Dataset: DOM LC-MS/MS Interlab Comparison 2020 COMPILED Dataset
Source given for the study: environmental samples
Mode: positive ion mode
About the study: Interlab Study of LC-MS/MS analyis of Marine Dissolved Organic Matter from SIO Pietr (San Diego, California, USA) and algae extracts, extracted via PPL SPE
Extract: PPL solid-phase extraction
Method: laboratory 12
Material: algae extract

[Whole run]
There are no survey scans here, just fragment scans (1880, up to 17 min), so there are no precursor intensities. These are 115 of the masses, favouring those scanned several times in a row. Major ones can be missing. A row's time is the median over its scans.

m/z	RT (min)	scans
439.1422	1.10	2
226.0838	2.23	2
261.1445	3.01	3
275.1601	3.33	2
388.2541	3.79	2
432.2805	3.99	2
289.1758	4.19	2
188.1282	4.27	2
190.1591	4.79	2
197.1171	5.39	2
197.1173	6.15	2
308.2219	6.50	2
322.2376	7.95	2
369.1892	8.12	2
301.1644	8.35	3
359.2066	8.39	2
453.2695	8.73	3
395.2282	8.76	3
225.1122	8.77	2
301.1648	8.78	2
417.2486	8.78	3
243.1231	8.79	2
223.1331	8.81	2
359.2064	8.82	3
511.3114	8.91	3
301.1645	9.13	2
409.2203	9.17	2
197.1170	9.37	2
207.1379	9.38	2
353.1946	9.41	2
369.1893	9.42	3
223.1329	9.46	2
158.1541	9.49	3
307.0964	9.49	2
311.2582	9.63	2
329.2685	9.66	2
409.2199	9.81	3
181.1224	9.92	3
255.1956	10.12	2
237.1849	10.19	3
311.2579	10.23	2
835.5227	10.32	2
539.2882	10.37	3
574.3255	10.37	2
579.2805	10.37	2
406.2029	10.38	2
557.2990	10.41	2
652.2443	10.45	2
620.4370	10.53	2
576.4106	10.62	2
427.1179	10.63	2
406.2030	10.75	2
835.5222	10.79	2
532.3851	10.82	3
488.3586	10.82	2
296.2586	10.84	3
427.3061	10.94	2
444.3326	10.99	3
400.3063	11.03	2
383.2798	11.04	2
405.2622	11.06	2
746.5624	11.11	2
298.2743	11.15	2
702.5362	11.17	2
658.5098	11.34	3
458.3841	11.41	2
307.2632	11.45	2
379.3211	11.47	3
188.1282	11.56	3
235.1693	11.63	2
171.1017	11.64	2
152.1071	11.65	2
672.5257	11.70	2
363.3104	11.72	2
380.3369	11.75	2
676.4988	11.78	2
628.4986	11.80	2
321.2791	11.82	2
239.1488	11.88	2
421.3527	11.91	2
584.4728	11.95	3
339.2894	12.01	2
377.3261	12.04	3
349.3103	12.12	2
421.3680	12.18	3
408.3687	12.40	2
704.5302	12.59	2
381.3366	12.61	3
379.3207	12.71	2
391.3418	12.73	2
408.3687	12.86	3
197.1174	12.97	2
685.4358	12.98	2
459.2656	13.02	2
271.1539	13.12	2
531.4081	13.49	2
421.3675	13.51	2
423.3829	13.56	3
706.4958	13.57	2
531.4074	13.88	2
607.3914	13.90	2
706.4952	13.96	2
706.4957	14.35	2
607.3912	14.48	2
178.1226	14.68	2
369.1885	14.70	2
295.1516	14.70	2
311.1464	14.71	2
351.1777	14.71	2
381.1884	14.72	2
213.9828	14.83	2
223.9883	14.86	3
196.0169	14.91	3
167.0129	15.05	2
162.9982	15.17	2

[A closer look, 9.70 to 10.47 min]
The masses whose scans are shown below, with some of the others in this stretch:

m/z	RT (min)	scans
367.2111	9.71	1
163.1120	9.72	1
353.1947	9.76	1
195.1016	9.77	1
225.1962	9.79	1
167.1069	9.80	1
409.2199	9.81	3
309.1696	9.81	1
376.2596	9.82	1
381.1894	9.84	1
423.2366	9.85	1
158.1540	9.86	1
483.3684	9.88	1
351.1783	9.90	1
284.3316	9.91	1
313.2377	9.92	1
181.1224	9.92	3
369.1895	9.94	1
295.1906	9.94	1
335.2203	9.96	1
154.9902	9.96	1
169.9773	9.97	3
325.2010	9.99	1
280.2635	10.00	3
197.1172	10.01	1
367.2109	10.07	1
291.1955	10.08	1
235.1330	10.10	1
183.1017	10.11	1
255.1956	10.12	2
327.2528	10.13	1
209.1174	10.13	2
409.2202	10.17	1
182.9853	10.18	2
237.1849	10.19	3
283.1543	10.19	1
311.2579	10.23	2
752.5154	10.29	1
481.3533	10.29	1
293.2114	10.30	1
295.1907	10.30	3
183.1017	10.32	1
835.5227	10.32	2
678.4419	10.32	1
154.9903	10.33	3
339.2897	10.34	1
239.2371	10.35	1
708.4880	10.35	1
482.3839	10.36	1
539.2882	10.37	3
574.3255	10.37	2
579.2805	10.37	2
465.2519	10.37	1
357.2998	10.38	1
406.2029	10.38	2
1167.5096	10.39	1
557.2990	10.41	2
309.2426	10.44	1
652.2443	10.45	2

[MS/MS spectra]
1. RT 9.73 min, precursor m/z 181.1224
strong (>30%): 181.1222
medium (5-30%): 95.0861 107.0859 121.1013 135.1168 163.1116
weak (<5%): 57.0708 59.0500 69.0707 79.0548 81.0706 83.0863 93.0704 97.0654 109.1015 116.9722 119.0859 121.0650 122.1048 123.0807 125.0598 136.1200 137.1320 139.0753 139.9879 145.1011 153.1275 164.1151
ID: [M+H]+, C11H16O2, CC1(C)CCCC2(C)OC(=O)C=C12, Dihydroactinidiolide [level 2]

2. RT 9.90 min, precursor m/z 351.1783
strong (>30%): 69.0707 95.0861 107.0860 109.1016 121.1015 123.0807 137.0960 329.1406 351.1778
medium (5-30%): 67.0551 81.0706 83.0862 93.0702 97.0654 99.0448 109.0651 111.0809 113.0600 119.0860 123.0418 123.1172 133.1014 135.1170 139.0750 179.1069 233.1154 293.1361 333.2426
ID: Ion formula probably C17H28NaO6+. Another ion of the same compound would help confirm this.

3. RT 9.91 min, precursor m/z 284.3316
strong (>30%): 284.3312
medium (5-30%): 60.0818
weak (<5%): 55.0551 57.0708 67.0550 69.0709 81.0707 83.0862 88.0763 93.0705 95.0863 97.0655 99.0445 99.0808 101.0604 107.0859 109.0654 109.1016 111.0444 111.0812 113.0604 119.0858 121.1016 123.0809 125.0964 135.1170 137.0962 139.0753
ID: Ion formula probably C19H42N+.

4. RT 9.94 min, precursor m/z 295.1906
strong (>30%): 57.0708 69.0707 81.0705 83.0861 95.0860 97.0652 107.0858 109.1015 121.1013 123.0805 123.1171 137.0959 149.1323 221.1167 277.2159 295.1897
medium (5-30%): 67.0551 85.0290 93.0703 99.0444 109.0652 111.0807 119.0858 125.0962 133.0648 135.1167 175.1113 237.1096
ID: Precursor loses C6H10O4 to 149.1323. C17H27O4+; most likely C17H26O4 as [M+H]+. No structure assigned.

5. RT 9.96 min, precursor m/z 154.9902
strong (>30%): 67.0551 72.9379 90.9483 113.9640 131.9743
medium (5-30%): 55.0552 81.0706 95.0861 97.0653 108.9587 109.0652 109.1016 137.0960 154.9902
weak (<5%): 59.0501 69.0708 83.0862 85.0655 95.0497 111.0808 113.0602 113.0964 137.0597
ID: Probably not a sample metabolite as such: iron adduct ion, FeC4H7N2O+.

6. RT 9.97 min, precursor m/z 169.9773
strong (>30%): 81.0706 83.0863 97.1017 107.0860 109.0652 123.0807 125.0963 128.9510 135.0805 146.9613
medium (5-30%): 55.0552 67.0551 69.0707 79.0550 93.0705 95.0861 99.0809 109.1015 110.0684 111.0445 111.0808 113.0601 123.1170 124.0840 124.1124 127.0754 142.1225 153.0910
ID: Likely inorganic or metal-containing ion. A better scan would help confirm this.

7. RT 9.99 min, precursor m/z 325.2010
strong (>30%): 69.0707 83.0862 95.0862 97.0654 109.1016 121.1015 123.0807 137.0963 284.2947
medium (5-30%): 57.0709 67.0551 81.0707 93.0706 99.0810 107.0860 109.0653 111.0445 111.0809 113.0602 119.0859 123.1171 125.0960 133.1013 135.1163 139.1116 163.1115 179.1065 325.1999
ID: C18H29O5+; most likely C18H28O5 as [M+H]+. No structure assigned. A better scan would help confirm this.

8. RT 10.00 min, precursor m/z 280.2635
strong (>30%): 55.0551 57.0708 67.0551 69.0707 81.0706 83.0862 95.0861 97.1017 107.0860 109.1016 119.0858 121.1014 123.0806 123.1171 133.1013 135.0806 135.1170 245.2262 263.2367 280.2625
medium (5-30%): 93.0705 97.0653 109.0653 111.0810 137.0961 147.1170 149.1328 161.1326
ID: Precursor loses NH3 to 263.2367, H2O + NH3 to 245.2262. Tentatively the lipid FA 18:2 amide (C18H33NO, [M+H]+).

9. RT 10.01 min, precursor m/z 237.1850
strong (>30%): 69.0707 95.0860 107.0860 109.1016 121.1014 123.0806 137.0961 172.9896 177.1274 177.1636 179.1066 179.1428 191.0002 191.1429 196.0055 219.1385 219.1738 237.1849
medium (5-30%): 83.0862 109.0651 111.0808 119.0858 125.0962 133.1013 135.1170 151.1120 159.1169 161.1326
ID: Precursor loses C2H6O to 191.1429, C2H4O2 to 177.1636. C15H25O2+; most likely C15H24O2 as [M+H]+. No structure assigned.

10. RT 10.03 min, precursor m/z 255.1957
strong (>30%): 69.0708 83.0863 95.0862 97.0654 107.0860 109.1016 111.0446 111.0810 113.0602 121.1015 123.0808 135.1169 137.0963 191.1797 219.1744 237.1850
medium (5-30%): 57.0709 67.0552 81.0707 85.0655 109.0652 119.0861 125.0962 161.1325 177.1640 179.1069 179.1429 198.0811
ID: Precursor loses H2O to 237.1850, 2 H2O to 219.1744, CH2O2 + H2O to 191.1797. C15H27O3+; most likely C15H26O3 as [M+H]+. No structure assigned.

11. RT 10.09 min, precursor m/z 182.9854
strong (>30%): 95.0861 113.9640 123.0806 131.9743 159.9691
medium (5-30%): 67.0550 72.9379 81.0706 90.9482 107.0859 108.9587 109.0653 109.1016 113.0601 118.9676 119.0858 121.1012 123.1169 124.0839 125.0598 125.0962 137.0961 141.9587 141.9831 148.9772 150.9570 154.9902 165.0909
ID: Likely inorganic or metal-containing ion.

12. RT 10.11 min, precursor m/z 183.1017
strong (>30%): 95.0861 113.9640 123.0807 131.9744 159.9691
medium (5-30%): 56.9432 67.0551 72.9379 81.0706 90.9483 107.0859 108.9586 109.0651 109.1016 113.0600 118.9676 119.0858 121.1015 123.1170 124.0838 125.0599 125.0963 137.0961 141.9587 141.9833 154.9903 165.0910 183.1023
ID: Precursor loses C2H2O3 to 109.1016. C10H15O3+; most likely C10H14O3 as [M+H]+. No structure assigned. Some main peaks are unassigned, so the spectrum may be mixed.

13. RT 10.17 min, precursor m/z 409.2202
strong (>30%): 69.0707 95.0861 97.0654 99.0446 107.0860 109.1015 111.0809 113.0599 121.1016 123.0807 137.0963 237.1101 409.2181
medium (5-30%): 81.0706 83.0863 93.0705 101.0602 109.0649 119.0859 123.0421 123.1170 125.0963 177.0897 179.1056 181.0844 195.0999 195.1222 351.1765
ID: Ion formula probably C20H34NaO7+. Another ion of the same compound would help confirm this.

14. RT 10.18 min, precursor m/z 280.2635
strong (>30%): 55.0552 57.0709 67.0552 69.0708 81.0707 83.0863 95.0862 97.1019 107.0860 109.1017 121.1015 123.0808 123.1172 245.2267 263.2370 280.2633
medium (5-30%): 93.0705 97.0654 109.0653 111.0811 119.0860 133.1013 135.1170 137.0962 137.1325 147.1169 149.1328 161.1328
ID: Precursor loses NH3 to 263.2370, H2O + NH3 to 245.2267. Tentatively the lipid FA 18:2 amide (C18H33NO, [M+H]+).

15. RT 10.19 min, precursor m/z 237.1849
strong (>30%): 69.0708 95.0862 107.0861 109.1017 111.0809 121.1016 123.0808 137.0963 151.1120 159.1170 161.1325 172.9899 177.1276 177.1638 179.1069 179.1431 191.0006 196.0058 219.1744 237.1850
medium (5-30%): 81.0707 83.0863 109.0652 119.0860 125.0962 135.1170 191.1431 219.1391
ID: Elutes with scan 10, and together they fit one molecule, C15H26O3, as [M+H]+ there and [M+H-H2O]+ here. That would make the ion C15H25O2+.

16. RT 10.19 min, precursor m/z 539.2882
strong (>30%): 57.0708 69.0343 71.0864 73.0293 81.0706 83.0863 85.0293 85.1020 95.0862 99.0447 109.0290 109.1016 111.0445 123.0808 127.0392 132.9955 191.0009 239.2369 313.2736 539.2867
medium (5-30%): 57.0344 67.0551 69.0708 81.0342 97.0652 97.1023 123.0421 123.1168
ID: Ion formula probably C25H47O10S+. Another ion of the same compound would help confirm this.

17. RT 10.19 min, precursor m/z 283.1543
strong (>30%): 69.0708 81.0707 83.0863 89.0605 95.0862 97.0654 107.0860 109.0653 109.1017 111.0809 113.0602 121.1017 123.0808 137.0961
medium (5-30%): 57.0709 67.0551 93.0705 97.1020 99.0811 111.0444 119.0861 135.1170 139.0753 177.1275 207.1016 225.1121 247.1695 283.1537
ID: C15H23O5+; most likely C15H22O5 as [M+H]+. No structure assigned.

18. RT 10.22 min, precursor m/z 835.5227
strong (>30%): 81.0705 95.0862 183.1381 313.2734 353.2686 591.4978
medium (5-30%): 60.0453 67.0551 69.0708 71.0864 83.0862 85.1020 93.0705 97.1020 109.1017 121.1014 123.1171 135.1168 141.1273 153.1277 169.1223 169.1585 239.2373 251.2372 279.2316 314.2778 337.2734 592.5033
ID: Ion formula probably C41H80NaO13S+. Another ion of the same compound would help confirm this.

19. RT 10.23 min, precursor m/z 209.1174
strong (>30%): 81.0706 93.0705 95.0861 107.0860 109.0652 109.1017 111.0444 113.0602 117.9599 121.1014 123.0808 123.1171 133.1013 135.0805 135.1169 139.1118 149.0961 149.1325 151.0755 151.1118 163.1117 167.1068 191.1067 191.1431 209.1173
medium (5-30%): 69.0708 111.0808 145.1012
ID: Composition C12H17O3+; not identified further.

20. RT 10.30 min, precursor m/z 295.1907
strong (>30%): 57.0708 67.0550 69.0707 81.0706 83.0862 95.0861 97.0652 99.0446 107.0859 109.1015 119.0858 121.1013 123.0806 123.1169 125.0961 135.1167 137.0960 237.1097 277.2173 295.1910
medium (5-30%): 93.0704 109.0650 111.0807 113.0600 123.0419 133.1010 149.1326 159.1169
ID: Precursor loses C6H10O4 to 149.1326. C17H27O4+; most likely C17H26O4 as [M+H]+. No structure assigned.

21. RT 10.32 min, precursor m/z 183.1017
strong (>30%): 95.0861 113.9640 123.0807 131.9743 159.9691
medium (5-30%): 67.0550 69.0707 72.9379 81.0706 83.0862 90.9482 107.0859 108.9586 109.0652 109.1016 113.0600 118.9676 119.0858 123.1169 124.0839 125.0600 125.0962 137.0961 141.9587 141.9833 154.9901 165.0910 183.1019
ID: Precursor loses H2O to 165.0910, C2H2O3 to 109.1016. C10H15O3+; most likely C10H14O3 as [M+H]+. No structure assigned. Some main peaks are unassigned, so the spectrum may be mixed.

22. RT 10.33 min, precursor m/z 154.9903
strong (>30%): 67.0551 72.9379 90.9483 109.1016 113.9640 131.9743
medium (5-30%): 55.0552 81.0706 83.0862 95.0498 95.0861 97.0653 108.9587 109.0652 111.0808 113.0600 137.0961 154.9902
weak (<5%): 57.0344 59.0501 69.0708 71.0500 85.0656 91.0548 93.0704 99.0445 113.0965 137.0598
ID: Probably not a sample metabolite as such: iron adduct ion, FeC4H7N2O+.

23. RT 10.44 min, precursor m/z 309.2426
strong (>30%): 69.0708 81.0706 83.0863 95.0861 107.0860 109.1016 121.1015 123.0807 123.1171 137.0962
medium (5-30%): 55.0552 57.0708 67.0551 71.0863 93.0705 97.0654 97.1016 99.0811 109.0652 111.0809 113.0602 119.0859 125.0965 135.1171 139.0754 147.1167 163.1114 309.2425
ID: C19H33O3+; most likely C19H32O3 as [M+H]+. No structure assigned.

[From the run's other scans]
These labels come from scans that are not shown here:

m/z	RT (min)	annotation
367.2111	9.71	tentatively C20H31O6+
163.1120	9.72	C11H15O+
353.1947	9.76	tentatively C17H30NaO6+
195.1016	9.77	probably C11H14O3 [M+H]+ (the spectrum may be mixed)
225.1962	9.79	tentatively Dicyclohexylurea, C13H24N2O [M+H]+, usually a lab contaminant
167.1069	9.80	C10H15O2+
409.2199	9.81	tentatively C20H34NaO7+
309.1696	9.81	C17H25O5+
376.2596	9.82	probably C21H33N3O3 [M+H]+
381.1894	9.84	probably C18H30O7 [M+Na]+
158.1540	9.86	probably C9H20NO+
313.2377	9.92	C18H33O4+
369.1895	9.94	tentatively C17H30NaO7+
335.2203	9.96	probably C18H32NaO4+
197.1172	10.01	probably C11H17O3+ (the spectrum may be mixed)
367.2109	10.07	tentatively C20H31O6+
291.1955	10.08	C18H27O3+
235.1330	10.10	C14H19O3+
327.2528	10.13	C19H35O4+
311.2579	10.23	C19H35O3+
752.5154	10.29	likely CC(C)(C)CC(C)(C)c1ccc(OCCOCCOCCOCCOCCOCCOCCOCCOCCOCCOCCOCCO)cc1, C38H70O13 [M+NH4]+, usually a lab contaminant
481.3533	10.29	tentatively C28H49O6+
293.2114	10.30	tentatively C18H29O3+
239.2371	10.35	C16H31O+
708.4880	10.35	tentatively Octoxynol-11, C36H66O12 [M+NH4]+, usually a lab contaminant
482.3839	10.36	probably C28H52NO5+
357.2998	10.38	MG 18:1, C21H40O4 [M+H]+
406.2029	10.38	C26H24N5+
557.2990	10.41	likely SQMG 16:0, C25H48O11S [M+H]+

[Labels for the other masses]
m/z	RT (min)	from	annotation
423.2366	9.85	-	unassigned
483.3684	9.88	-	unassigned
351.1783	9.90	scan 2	tentatively C17H28NaO6+
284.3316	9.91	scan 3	tentatively C19H42N+
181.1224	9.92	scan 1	putatively Dihydroactinidiolide, C11H16O2 [M+H]+
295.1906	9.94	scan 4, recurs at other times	probably C17H26O4 [M+H]+ (perhaps background, or a peak's tail)
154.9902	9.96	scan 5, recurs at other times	probably an iron adduct ion (perhaps background, or a peak's tail)
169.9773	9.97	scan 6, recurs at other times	probably an inorganic or metal-containing ion (perhaps background, or a peak's tail)
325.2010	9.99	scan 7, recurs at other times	probably C18H28O5 [M+H]+ (perhaps background, or a peak's tail)
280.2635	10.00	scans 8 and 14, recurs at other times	tentatively FA 18:2 amide, C18H33NO [M+H]+ (perhaps background, or a peak's tail)
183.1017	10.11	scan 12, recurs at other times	probably C10H14O3 [M+H]+ (the spectrum may be mixed) (perhaps background, or a peak's tail)
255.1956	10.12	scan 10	probably C15H26O3 [M+H]+
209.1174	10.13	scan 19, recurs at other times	C12H17O3+ (perhaps background, or a peak's tail)
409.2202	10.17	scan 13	tentatively C20H34NaO7+
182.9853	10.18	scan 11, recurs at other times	probably an inorganic or metal-containing ion (perhaps background, or a peak's tail)
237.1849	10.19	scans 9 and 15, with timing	probably [M+H-H2O]+ of the molecule that gives 255.1956 (C15H26O3)
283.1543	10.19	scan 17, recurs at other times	probably C15H22O5 [M+H]+ (perhaps background, or a peak's tail)
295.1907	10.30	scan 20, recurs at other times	probably C17H26O4 [M+H]+ (perhaps background, or a peak's tail)
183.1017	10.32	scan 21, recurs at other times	probably C10H14O3 [M+H]+ (the spectrum may be mixed) (perhaps background, or a peak's tail)
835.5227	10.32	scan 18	tentatively C41H80NaO13S+
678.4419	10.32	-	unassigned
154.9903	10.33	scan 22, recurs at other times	probably an iron adduct ion (perhaps background, or a peak's tail)
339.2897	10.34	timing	probably [M+H-H2O]+ of the molecule that gives 357.2998 (MG 18:1)
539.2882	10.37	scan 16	tentatively C25H47O10S+
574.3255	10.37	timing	probably [M+NH4]+ of the molecule that gives 557.2990 (likely SQMG 16:0)
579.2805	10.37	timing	probably [M+Na]+ of the molecule that gives 557.2990 (likely SQMG 16:0)
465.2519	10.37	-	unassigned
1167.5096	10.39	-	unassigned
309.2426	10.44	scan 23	probably C19H32O3 [M+H]+
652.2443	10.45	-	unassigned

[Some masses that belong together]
- At 10.12 min, 2 masses probably come from one molecule, C15H26O3: 255.1956 [M+H]+ and 237.1849 [M+H-H2O]+.
- At 10.38 min, 2 masses probably come from one molecule, MG 18:1 (C21H40O4): 357.2998 [M+H]+ and 339.2897 [M+H-H2O]+.
- At 10.41 min, 3 masses probably come from one molecule, likely SQMG 16:0 (C25H48O11S): 557.2990 [M+H]+, 579.2805 [M+Na]+ and 574.3255 [M+NH4]+.